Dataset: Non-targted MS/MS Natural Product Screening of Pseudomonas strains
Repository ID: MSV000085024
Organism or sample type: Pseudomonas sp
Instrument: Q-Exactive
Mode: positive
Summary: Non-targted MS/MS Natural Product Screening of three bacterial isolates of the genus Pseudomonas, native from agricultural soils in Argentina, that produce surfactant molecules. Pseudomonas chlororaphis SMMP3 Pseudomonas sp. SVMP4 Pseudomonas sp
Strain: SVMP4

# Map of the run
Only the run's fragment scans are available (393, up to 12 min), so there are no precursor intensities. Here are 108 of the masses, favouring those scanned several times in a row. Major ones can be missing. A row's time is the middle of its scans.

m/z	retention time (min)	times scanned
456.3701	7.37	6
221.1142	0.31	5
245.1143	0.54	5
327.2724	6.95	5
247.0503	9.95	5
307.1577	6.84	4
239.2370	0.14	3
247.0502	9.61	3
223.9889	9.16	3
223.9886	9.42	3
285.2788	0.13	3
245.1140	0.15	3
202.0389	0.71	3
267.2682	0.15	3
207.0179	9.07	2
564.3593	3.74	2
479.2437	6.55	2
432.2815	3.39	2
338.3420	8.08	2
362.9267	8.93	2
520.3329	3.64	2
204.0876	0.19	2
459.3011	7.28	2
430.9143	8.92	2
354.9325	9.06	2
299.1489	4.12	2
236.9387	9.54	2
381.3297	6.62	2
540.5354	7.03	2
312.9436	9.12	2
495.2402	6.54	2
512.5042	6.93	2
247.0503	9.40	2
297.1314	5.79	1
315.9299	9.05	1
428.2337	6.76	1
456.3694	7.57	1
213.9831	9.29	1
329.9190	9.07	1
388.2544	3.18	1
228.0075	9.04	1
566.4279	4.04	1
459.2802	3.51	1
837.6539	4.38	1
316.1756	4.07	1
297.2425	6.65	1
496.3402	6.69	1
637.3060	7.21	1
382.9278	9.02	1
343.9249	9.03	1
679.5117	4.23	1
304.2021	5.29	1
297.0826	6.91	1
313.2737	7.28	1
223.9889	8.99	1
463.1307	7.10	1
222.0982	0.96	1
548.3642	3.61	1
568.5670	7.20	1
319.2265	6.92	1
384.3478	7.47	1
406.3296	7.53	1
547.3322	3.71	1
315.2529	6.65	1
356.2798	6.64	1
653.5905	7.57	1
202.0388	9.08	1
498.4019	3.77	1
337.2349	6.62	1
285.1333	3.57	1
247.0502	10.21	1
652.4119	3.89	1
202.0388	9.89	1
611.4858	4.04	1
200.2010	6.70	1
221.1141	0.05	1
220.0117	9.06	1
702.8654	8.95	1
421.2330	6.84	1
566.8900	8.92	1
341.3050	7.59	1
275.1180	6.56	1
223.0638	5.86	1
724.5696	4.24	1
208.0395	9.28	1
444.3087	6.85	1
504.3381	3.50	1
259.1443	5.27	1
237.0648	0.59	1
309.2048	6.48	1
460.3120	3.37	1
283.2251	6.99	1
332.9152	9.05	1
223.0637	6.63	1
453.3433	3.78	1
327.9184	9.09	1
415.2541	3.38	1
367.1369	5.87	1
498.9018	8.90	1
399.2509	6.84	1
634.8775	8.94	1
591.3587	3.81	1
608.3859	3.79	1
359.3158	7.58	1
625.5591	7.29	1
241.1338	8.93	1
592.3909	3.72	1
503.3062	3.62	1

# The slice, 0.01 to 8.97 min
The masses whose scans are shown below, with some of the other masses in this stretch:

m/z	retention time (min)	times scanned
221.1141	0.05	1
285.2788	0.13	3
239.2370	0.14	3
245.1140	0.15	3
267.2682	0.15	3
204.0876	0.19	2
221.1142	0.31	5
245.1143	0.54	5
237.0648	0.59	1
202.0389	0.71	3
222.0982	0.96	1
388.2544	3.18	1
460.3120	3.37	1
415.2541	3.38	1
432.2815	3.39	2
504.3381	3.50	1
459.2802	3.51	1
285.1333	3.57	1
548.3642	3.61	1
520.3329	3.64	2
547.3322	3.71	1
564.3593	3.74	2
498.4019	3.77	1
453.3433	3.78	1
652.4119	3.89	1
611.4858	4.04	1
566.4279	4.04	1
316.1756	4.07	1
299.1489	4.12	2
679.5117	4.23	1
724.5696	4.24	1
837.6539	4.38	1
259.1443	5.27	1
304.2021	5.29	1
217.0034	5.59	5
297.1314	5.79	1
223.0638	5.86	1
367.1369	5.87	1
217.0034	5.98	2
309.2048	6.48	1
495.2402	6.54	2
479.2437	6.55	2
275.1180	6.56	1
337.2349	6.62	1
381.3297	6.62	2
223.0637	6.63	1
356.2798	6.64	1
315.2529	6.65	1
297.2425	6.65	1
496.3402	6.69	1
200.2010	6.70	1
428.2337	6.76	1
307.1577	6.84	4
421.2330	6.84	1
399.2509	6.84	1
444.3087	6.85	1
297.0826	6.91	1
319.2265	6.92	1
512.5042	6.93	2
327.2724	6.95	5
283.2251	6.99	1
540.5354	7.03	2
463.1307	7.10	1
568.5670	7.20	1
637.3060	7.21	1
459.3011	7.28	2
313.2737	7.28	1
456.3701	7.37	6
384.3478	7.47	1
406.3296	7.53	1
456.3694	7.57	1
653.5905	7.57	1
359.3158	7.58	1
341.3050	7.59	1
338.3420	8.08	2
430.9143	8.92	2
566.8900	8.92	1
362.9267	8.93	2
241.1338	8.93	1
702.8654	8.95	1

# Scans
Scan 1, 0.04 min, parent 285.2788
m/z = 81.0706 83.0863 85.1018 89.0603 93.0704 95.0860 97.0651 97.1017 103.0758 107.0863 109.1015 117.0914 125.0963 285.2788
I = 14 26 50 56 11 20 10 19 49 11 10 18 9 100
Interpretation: [M+H]+ of C18H36O2; a weak lead is stearic acid, CCCCCCCCCCCCCCCCCC(=O)O or something close to it. (p = 0.53). Likely class: Fatty Acyls.
Peak assignments: m/z 81.0706 C6H9+; m/z 83.0863 C6H11+; m/z 85.1018 C6H13+; m/z 93.0704 C7H9+; m/z 95.0860 C7H11+; m/z 97.0651 C6H9O+; m/z 97.1017 C7H13+; m/z 103.0758 C5H11O2+; m/z 107.0863 C8H11+; m/z 109.1015 C8H13+; m/z 117.0914 C6H13O2+; m/z 125.0963 C8H13O+; m/z 285.2788 C18H37O2+ precursor

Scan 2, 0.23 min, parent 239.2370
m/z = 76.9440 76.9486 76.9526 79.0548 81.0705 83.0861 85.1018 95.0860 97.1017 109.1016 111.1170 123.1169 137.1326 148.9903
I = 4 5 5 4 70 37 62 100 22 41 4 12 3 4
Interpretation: Ion formula C16H31O+; adduct and structure open. (p = 1.00).
Peak assignments: m/z 79.0548 C6H7+; m/z 81.0705 C6H9+; m/z 83.0861 C6H11+; m/z 85.1018 C6H13+; m/z 95.0860 C7H11+; m/z 97.1017 C7H13+; m/z 109.1016 C8H13+; m/z 123.1169 C9H15+

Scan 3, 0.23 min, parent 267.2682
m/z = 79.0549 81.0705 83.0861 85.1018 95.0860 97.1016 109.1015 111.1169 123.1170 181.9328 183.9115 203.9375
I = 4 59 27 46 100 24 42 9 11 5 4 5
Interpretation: Appears at about the same time as scan 1, and together they fit one molecule, C18H36O2, as [M+H]+ there and [M+H-H2O]+ here. The ion is then C18H35O+.
Peak assignments: m/z 81.0705 C6H9+; m/z 83.0861 C6H11+; m/z 85.1018 C6H13+; m/z 95.0860 C7H11+; m/z 97.1016 C7H13+; m/z 109.1015 C8H13+; m/z 111.1169 C8H15+; m/z 123.1170 C9H15+
Possible structures for C18H36O2 [M+H-H2O]+ (probability): stearic acid, CCCCCCCCCCCCCCCCCC(=O)O (10%); something else (90%)

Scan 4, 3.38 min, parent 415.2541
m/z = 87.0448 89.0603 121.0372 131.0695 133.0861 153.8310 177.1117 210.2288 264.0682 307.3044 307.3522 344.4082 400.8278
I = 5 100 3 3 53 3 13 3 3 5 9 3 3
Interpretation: [M+H]+ of C18H38O10; best candidate, uncertain: Nonaethylene glycol, OCCOCCOCCOCCOCCOCCOCCOCCOCCO. A better scan would help confirm this. (p = 0.62).
Peak assignments: m/z 87.0448 C4H7O2+; m/z 89.0603 C4H9O2+; m/z 133.0861 C6H13O3+
Possible structures for C18H38O10 [M+H]+ (probability): Nonaethylene glycol, OCCOCCOCCOCCOCCOCCOCCOCCOCCO (62%); something else (38%)

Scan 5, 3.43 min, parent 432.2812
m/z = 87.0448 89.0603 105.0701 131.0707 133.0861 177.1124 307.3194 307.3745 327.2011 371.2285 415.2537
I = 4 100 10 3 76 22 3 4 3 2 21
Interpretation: Appears at about the same time as scan 4, and the two masses fit one molecule, C18H38O10, as [M+H]+ there and [M+NH4]+ here. Likely Nonaethylene glycol, OCCOCCOCCOCCOCCOCCOCCOCCOCCO (C18H38O10, [M+NH4]+). (p = 0.88).
Peak assignments: m/z 89.0603 C4H9O2+; m/z 105.0701 C8H9+; m/z 133.0861 C6H13O3+; m/z 177.1124 C8H17O4+; m/z 415.2537 C18H39O10+ (loss of NH3)
Possible structures for C18H38O10 [M+NH4]+ (probability): Nonaethylene glycol, OCCOCCOCCOCCOCCOCCOCCOCCOCCO (88%); something else (12%)

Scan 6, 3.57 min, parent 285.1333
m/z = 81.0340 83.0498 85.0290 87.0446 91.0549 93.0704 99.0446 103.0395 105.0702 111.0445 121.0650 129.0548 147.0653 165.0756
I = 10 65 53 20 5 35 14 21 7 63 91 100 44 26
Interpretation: Ion C14H21O6+, likely [M+H]+ of C14H20O6; structure open. (p = 0.96).
Peak assignments: m/z 81.0340 C5H5O+; m/z 83.0498 C5H7O+; m/z 85.0290 C4H5O2+; m/z 87.0446 C4H7O2+; m/z 91.0549 C7H7+; m/z 93.0704 C7H9+; m/z 99.0446 C5H7O2+; m/z 103.0395 C4H7O3+; m/z 105.0702 C8H9+; m/z 111.0445 C6H7O2+; m/z 121.0650 C8H9O+; m/z 129.0548 C6H9O3+; m/z 147.0653 C6H11O4+; m/z 165.0756 C6H13O5+

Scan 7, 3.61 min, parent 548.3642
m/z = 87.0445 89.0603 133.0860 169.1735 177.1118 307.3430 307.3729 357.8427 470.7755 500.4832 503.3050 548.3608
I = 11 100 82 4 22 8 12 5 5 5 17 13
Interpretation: Ion C24H54NO12+, likely [M+NH4]+ of C24H50O12; structure open. (p = 0.73). Likely class: Organooxygen compounds. A better scan would help confirm this.
Peak assignments: m/z 87.0445 C4H7O2+; m/z 89.0603 C4H9O2+; m/z 133.0860 C6H13O3+; m/z 177.1118 C8H17O4+; m/z 548.3608 C24H54NO12+ precursor
Possible structures for C24H50O12 [M+NH4]+ (probability): CCOCCOCCOCCOCCOCCOCCOCCOCCOCCOCCOCCO (in silico) (12%); something else (88%)

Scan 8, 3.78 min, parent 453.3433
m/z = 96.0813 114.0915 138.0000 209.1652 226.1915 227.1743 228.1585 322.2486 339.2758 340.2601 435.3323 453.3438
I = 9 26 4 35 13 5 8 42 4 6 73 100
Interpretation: Ion formula C24H45N4O4+; adduct and structure open.

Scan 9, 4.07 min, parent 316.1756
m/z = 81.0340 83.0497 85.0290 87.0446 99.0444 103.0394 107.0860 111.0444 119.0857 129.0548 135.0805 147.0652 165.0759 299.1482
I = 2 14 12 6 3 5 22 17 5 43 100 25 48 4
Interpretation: Ion formula C15H26NO6+; adduct and structure open. (p = 0.99).
Peak assignments: m/z 83.0497 C5H7O+; m/z 85.0290 C4H5O2+; m/z 87.0446 C4H7O2+; m/z 103.0394 C4H7O3+; m/z 107.0860 C8H11+; m/z 111.0444 C6H7O2+; m/z 119.0857 C9H11+; m/z 129.0548 C6H9O3+; m/z 135.0805 C9H11O+; m/z 147.0652 C6H11O4+; m/z 165.0759 C6H13O5+

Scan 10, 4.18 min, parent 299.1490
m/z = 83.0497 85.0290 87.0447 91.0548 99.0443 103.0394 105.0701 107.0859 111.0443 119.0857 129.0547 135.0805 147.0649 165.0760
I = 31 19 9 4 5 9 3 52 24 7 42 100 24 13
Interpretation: Ion C15H23O6+, likely [M+H]+ of C15H22O6; structure open. (p = 0.98).
Peak assignments: m/z 83.0497 C5H7O+; m/z 85.0290 C4H5O2+; m/z 87.0447 C4H7O2+; m/z 91.0548 C7H7+; m/z 99.0443 C5H7O2+; m/z 103.0394 C4H7O3+; m/z 107.0859 C8H11+; m/z 111.0443 C6H7O2+; m/z 119.0857 C9H11+; m/z 129.0547 C6H9O3+; m/z 135.0805 C9H11O+; m/z 147.0649 C6H11O4+; m/z 165.0760 C6H13O5+
Possible structures for C15H22O6 [M+H]+ (probability): Cc1ccc(C2OCC(O)C(C(O)C(O)CO)O2)cc1C (11%); Cc1ccc(C2OC(CO)C(O)C(C(O)CO)O2)cc1C (8%); Cc1ccc(C2OCC(O)C(C(O)C(O)CO)O2)c(C)c1 (6%); something else (75%)

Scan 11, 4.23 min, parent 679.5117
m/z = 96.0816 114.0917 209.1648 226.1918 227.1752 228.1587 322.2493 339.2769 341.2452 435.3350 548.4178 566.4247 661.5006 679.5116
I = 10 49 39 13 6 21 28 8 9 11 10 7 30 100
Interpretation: Ion formula C36H67N6O6+; adduct and structure open. (p = 0.90).
Peak assignments: m/z 96.0816 C6H10N+; m/z 114.0917 C6H12NO+; m/z 209.1648 C12H21N2O+; m/z 226.1918 C12H24N3O+; m/z 322.2493 C18H32N3O2+; m/z 339.2769 C18H35N4O2+; m/z 435.3350 C24H43N4O3+; m/z 548.4178 C30H54N5O4+; m/z 679.5116 C36H67N6O6+ precursor

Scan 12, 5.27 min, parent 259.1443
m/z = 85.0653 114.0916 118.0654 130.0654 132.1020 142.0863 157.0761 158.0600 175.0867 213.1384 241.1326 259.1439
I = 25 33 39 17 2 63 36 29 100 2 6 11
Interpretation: Ion formula C15H19N2O2+; adduct and structure open. (p = 1.00). Likely class: Indoles and derivatives.
Peak assignments: m/z 85.0653 C5H9O+; m/z 114.0916 C6H12NO+; m/z 118.0654 C8H8N+; m/z 130.0654 C9H8N+; m/z 142.0863 C7H12NO2+; m/z 157.0761 C10H9N2+; m/z 158.0600 C10H8NO+; m/z 175.0867 C10H11N2O+ (loss of C5H8O); m/z 259.1439 C15H19N2O2+ precursor

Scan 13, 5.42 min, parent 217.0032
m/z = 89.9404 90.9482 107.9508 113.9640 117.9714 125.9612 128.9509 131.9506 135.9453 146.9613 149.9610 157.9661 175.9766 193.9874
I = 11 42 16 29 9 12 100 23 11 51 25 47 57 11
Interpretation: Likely inorganic or metal-containing ion. (p = 0.80)

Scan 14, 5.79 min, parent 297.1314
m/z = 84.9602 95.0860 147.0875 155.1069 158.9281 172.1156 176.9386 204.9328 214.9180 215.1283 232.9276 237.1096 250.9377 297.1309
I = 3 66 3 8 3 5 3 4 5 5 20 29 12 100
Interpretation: Ion C13H22NaO6+, likely [M+Na]+ of C13H22O6; structure open. (p = 0.99).
Peak assignments: m/z 95.0860 C7H11+; m/z 155.1069 C9H15O2+; m/z 215.1283 C11H19O4+ (loss of C2H3NaO2); m/z 297.1309 C13H22NaO6+ precursor
Possible structures for C13H22O6 [M+Na]+ (probability): 2,2-bis(acetyloxymethyl)pentyl acetate, CCCC(COC(C)=O)(COC(C)=O)COC(C)=O (14%); 4,7-diacetyloxyheptyl acetate, CC(=O)OCCCC(CCCOC(C)=O)OC(C)=O (6%); (3,5-diacetyloxy-2,4-dimethylpentyl) acetate, CC(=O)OCC(C)C(OC(C)=O)C(C)COC(C)=O (6%); CCCCC(OC(C)=O)C(COC(C)=O)OC(C)=O (in silico) (6%); something else (68%)

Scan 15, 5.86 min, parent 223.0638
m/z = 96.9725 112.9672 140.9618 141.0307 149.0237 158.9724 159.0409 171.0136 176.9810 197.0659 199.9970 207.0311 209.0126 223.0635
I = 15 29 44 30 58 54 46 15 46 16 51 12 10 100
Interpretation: No confident match or formula.

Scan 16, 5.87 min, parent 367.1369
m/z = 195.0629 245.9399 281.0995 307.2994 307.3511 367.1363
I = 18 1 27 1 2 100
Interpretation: Ion formula C16H24NaO8+; adduct and structure open. (p = 0.96).
Peak assignments: m/z 195.0629 C8H12NaO4+; m/z 281.0995 C12H18NaO6+ (loss of C4H6O2); m/z 367.1363 C16H24NaO8+ precursor

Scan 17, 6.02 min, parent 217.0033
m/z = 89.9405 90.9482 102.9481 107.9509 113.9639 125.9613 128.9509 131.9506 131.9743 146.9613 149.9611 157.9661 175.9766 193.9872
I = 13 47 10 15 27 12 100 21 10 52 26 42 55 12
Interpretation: Likely inorganic or metal-containing ion. (p = 0.80)

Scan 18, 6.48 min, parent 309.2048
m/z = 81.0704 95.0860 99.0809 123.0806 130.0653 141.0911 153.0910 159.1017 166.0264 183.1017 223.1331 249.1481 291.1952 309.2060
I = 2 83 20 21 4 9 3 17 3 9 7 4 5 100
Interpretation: Best ion formula, uncertain: C18H29O4+. The call may need more than this one scan. (p = 0.66).
Peak assignments: m/z 95.0860 C7H11+; m/z 99.0809 C6H11O+; m/z 123.0806 C8H11O+; m/z 141.0911 C8H13O2+; m/z 159.1017 C8H15O3+; m/z 183.1017 C10H15O3+; m/z 223.1331 C13H19O3+ (loss of C5H10O); m/z 309.2060 C18H29O4+ precursor

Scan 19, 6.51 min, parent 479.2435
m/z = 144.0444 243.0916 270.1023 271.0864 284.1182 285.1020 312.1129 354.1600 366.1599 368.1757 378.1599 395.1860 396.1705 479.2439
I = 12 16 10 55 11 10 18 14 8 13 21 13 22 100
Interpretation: Tentative formulas, best first: C21H39N2O8S+, score 0.23.

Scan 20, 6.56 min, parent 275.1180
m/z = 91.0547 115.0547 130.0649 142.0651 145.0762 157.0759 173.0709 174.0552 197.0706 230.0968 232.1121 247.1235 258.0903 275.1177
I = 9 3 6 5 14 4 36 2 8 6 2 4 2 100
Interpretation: Best ion formula, uncertain: C18H15N2O+. (p = 0.85).
Peak assignments: m/z 91.0547 C7H7+; m/z 115.0547 C9H7+; m/z 130.0649 C9H8N+; m/z 142.0651 C10H8N+; m/z 145.0762 C9H9N2+; m/z 157.0759 C10H9N2+; m/z 173.0709 C10H9N2O+; m/z 230.0968 C17H12N+ (loss of CH3NO); m/z 232.1121 C17H14N+ (loss of HNCO); m/z 247.1235 C17H15N2+ (loss of CO); m/z 275.1177 C18H15N2O+ precursor

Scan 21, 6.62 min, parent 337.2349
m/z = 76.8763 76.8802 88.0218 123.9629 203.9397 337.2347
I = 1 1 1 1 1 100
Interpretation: Ion formula C18H34NaO4+; adduct and structure open. Another ion of the same compound would help confirm this.

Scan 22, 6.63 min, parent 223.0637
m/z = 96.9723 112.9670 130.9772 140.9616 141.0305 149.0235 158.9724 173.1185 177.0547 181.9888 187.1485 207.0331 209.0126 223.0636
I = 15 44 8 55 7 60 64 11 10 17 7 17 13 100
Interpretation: Unassigned.

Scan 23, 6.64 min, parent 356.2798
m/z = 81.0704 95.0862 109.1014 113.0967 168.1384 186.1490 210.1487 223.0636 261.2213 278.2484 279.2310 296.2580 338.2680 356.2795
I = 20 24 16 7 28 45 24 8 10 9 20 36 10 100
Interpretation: Ion formula C20H38NO4+; adduct and structure open. (p = 0.98).
Peak assignments: m/z 81.0704 C6H9+; m/z 95.0862 C7H11+; m/z 109.1014 C8H13+; m/z 113.0967 C7H13O+; m/z 168.1384 C10H18NO+; m/z 186.1490 C10H20NO2+; m/z 261.2213 C18H29O+; m/z 278.2484 C18H32NO+ (loss of C2H6O3); m/z 356.2795 C20H38NO4+ precursor

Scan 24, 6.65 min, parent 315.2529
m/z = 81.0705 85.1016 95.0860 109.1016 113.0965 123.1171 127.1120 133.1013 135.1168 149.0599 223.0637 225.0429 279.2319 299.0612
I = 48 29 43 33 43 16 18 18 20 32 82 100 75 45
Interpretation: Ion C18H35O4+, likely [M+H]+ of C18H34O4; structure open. (p = 0.89).
Peak assignments: m/z 81.0705 C6H9+; m/z 85.1016 C6H13+; m/z 95.0860 C7H11+; m/z 109.1016 C8H13+; m/z 113.0965 C7H13O+; m/z 123.1171 C9H15+; m/z 127.1120 C8H15O+; m/z 133.1013 C10H13+; m/z 135.1168 C10H15+; m/z 279.2319 C18H31O2+ (loss of 2 H2O)

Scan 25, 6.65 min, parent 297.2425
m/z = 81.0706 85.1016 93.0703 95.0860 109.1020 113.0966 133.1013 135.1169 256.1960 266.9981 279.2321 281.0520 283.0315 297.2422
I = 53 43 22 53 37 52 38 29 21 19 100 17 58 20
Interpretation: Comes out with scan 24, and the two masses fit one molecule, C18H34O4, as [M+H]+ there and [M+H-H2O]+ here. The ion is then C18H33O3+.
Peak assignments: m/z 81.0706 C6H9+; m/z 85.1016 C6H13+; m/z 93.0703 C7H9+; m/z 95.0860 C7H11+; m/z 109.1020 C8H13+; m/z 113.0966 C7H13O+; m/z 133.1013 C10H13+; m/z 135.1169 C10H15+; m/z 279.2321 C18H31O2+ (loss of H2O); m/z 297.2422 C18H33O3+ precursor

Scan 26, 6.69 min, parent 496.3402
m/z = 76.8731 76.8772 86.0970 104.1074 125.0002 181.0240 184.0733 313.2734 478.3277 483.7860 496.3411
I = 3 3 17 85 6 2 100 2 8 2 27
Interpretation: lysophosphatidylcholine; LPC 16:0; C24H50NO7P; [M+H]+. The spectrum gives chain length, not branching or attachment site.
Peak assignments: m/z 86.0970 C5H12N+; m/z 104.1074 C5H14NO+; m/z 125.0002 C2H6O4P+; m/z 184.0733 C5H15NO4P+; m/z 496.3411 C24H51NO7P+ precursor

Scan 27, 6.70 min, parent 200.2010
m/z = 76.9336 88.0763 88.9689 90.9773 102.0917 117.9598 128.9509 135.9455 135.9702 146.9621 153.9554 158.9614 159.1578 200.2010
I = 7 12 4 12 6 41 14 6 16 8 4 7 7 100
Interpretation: Ion formula C12H26NO+; adduct and structure open.

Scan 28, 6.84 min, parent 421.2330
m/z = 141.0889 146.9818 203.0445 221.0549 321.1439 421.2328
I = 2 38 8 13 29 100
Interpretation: Ion C18H39NaO7P+, likely [M+Na]+ of C18H39O7P; structure open. (p = 1.00).
Peak assignments: m/z 141.0889 C6H14NaO2+; m/z 146.9818 C2H5NaO4P+; m/z 203.0445 C6H13NaO4P+; m/z 221.0549 C6H15NaO5P+; m/z 321.1439 C12H27NaO6P+; m/z 421.2328 C18H39NaO7P+ precursor
Possible structures for C18H39O7P [M+Na]+ (probability): Tri(butoxyethyl)phosphate, CCCCOCCOP(=O)(OCCOCCCC)OCCOCCCC (17%); something else (83%)

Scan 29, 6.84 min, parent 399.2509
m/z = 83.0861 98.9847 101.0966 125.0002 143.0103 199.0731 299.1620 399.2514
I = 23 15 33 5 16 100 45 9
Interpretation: Appears at about the same time as scan 28, and together they fit one molecule, C18H39O7P, as [M+Na]+ there and [M+H]+ here. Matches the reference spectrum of Tri(butoxyethyl)phosphate. Formula C18H39O7P, ion [M+H]+, structure CCCCOCCOP(=O)(OCCOCCCC)OCCOCCCC.
Peak assignments: m/z 83.0861 C6H11+; m/z 98.9847 H4O4P+; m/z 101.0966 C6H13O+; m/z 125.0002 C2H6O4P+; m/z 143.0103 C2H8O5P+; m/z 199.0731 C6H16O5P+; m/z 299.1620 C12H28O6P+; m/z 399.2514 C18H40O7P+ precursor

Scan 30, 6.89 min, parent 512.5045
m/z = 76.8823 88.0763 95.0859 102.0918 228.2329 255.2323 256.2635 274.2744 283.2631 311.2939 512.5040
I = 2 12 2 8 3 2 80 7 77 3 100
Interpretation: Ion formula C32H66NO3+; adduct and structure open. (p = 0.99).
Peak assignments: m/z 88.0763 C4H10NO+; m/z 102.0918 C5H12NO+; m/z 228.2329 C14H30NO+; m/z 256.2635 C16H34NO+; m/z 274.2744 C16H36NO2+; m/z 283.2631 C18H35O2+; m/z 512.5040 C32H66NO3+ precursor

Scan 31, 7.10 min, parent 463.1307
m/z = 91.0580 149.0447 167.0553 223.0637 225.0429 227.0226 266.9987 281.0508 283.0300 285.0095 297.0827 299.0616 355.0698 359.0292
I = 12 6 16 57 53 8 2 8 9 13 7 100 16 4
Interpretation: Likely siloxane background ion. (p = 0.92)

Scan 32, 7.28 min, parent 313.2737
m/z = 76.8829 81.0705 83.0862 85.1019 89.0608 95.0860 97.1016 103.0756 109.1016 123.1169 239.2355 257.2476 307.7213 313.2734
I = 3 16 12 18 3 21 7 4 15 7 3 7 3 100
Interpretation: Ion formula C19H37O3+; adduct and structure open. (p = 1.00).
Peak assignments: m/z 81.0705 C6H9+; m/z 83.0862 C6H11+; m/z 85.1019 C6H13+; m/z 95.0860 C7H11+; m/z 97.1016 C7H13+; m/z 103.0756 C5H11O2+; m/z 109.1016 C8H13+; m/z 123.1169 C9H15+; m/z 257.2476 C16H33O2+ (loss of C3H4O); m/z 313.2734 C19H37O3+ precursor

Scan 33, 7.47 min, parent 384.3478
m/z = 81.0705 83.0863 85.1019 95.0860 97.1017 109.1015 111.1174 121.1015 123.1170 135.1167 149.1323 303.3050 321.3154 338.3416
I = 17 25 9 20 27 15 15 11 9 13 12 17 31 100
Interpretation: Ion C23H46NO3+, likely [M+H]+ of C23H45NO3; structure open. (p = 0.98).
Peak assignments: m/z 81.0705 C6H9+; m/z 83.0863 C6H11+; m/z 85.1019 C6H13+; m/z 95.0860 C7H11+; m/z 97.1017 C7H13+; m/z 109.1015 C8H13+; m/z 111.1174 C8H15+; m/z 121.1015 C9H13+; m/z 123.1170 C9H15+; m/z 135.1167 C10H15+; m/z 149.1323 C11H17+; m/z 303.3050 C22H39+; m/z 321.3154 C22H41O+ (loss of CH5NO2); m/z 338.3416 C22H44NO+ (loss of CH2O2)
Possible structures for C23H45NO3 [M+H]+ (probability): 23-amino-23-oxotricosanoic acid, NC(=O)CCCCCCCCCCCCCCCCCCCCCC(=O)O (14%); something else (86%)

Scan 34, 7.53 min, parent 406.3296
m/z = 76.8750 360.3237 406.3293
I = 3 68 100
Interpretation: Comes out with scan 33, and the two masses fit one molecule, C23H45NO3, as [M+H]+ there and [M+Na]+ here. So this ion is probably C23H45NNaO3+.
Peak assignments: m/z 360.3237 C22H43NNaO+ (loss of CH2O2); m/z 406.3293 C23H45NNaO3+ precursor

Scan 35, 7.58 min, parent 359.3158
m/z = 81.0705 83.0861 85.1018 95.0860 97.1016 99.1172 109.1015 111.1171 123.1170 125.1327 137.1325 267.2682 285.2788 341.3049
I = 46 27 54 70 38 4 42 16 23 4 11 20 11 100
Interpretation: Tentative: MG 18:0 (C21H42O4, [M+H]+). Branching and the place of the chain on the backbone are not determined.
Peak assignments: m/z 81.0705 C6H9+; m/z 83.0861 C6H11+; m/z 85.1018 C6H13+; m/z 95.0860 C7H11+; m/z 97.1016 C7H13+; m/z 99.1172 C7H15+; m/z 109.1015 C8H13+; m/z 111.1171 C8H15+; m/z 123.1170 C9H15+; m/z 125.1327 C9H17+; m/z 137.1325 C10H17+; m/z 267.2682 C18H35O+ (loss of C3H8O3); m/z 285.2788 C18H37O2+ (loss of C3H6O2); m/z 341.3049 C21H41O3+ (loss of H2O)

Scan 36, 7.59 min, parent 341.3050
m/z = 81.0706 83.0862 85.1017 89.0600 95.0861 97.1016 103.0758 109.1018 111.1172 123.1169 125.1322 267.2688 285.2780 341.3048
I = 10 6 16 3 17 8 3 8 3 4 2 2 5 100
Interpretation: Elutes with scan 35, and the two masses fit one molecule, C21H42O4, as [M+H]+ there and [M+H-H2O]+ here. That would make the ion C21H41O3+.
Peak assignments: m/z 81.0706 C6H9+; m/z 83.0862 C6H11+; m/z 85.1017 C6H13+; m/z 95.0861 C7H11+; m/z 97.1016 C7H13+; m/z 103.0758 C5H11O2+; m/z 109.1018 C8H13+; m/z 111.1172 C8H15+; m/z 123.1169 C9H15+; m/z 125.1322 C9H17+; m/z 267.2688 C18H35O+ (loss of C3H6O2); m/z 341.3048 C21H41O3+ precursor

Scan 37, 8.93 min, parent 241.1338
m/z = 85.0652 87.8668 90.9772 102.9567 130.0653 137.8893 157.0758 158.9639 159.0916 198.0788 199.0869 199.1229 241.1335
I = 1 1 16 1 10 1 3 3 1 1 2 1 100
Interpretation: Best ion formula, uncertain: C15H17N2O+.

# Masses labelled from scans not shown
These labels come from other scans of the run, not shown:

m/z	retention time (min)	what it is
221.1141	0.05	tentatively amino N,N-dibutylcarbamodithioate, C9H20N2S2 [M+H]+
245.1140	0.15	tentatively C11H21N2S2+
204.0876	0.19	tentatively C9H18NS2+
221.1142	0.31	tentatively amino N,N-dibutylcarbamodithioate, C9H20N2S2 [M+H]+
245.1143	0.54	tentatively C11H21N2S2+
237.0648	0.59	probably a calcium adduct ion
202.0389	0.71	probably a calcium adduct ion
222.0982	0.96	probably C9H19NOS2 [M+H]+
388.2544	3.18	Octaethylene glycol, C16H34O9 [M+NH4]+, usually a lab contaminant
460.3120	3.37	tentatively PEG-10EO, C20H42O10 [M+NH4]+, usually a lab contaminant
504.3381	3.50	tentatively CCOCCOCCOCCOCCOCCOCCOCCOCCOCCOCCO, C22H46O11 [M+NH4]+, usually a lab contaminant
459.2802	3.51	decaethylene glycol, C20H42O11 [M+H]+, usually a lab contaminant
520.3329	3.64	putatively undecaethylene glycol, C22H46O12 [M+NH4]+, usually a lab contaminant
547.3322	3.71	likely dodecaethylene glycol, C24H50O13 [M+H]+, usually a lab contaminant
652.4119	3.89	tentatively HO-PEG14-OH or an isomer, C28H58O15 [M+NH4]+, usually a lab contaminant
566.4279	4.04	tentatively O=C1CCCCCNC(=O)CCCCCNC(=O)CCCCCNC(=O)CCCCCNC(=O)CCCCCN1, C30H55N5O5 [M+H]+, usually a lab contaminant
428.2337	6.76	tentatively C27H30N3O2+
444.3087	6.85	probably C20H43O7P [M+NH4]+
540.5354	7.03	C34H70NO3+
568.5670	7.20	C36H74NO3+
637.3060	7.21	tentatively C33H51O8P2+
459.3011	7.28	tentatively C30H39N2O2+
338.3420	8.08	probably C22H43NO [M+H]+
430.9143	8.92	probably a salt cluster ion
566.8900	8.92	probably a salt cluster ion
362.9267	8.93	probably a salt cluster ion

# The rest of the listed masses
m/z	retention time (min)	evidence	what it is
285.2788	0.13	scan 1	tentatively stearic acid or an isomer, C18H36O2 [M+H]+
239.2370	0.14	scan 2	C16H31O+
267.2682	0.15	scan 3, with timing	probably [M+H-H2O]+ of the molecule that gives 285.2788 (tentatively stearic acid or an isomer)
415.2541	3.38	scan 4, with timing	probably [M+H]+ of the molecule that gives 432.2815 (likely Nonaethylene glycol), usually a lab contaminant
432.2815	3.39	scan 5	likely Nonaethylene glycol, C18H38O10 [M+NH4]+, usually a lab contaminant
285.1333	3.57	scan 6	probably C14H20O6 [M+H]+
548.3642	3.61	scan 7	probably C24H50O12 [M+NH4]+
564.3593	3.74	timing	probably [M+NH4]+ of the molecule that gives 547.3322 (likely dodecaethylene glycol), usually a lab contaminant
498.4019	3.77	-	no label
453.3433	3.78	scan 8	probably C24H45N4O4+
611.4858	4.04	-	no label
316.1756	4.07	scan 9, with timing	probably [M+NH4]+ of the molecule that gives 299.1489 (C15H22O6)
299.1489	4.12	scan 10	probably C15H22O6 [M+H]+
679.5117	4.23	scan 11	C36H67N6O6+
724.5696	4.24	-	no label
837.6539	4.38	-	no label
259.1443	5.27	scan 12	C15H19N2O2+
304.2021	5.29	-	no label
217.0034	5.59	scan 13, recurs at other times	probably an inorganic or metal-containing ion (perhaps background, or a peak's tail)
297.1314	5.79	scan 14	probably C13H22O6 [M+Na]+
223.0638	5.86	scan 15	no label
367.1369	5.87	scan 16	C16H24NaO8+
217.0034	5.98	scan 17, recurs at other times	probably an inorganic or metal-containing ion (perhaps background, or a peak's tail)
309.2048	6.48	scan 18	tentatively C18H29O4+
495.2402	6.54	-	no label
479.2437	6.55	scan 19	no label
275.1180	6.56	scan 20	tentatively C18H15N2O+
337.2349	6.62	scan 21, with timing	probably [M+Na]+ of the molecule that gives 315.2529 (C18H34O4)
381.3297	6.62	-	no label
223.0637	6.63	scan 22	no label
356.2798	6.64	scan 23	C20H38NO4+
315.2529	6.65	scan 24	probably C18H34O4 [M+H]+
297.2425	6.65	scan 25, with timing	probably [M+H-H2O]+ of the molecule that gives 315.2529 (C18H34O4)
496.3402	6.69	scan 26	LPC 16:0, C24H50NO7P [M+H]+
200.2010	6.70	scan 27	probably C12H26NO+
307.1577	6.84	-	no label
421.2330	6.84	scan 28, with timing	probably [M+Na]+ of the molecule that gives 399.2509 (putatively Tri(butoxyethyl)phosphate), usually a lab contaminant
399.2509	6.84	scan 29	putatively Tri(butoxyethyl)phosphate, C18H39O7P [M+H]+, usually a lab contaminant
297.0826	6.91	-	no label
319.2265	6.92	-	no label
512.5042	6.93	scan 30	C32H66NO3+
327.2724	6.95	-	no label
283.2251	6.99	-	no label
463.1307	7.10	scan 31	probably a siloxane background ion
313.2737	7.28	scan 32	C19H37O3+
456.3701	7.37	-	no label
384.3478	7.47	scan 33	probably C23H45NO3 [M+H]+
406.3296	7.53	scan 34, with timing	probably [M+Na]+ of the molecule that gives 384.3478 (C23H45NO3)
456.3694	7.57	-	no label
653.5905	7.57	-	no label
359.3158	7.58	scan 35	tentatively MG 18:0 or an isomer, C21H42O4 [M+H]+
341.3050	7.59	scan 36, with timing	probably [M+H-H2O]+ of the molecule that gives 359.3158 (tentatively MG 18:0 or an isomer)
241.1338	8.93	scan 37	tentatively C15H17N2O+
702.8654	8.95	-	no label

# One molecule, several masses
- At 0.13 min, 2 masses probably come from one molecule, tentatively stearic acid or an isomer (C18H36O2): 285.2788 [M+H]+ and 267.2682 [M+H-H2O]+.
- At 3.39 min, 2 masses probably come from one molecule, likely Nonaethylene glycol (C18H38O10), usually a lab contaminant: 432.2815 [M+NH4]+ and 415.2541 [M+H]+.
- At 3.71 min, 2 masses probably come from one molecule, likely dodecaethylene glycol (C24H50O13), usually a lab contaminant: 547.3322 [M+H]+ and 564.3593 [M+NH4]+.
- At 4.12 min, 2 masses probably come from one molecule, C15H22O6: 299.1489 [M+H]+ and 316.1756 [M+NH4]+.
- At 6.65 min, 3 masses probably come from one molecule, C18H34O4: 315.2529 [M+H]+, 337.2349 [M+Na]+ and 297.2425 [M+H-H2O]+.
- At 6.84 min, 2 masses probably come from one molecule, putatively Tri(butoxyethyl)phosphate (C18H39O7P), usually a lab contaminant: 399.2509 [M+H]+ and 421.2330 [M+Na]+.
- At 7.47 min, 2 masses probably come from one molecule, C23H45NO3: 384.3478 [M+H]+ and 406.3296 [M+Na]+.
- At 7.58 min, 2 masses probably come from one molecule, tentatively MG 18:0 or an isomer (C21H42O4): 359.3158 [M+H]+ and 341.3050 [M+H-H2O]+.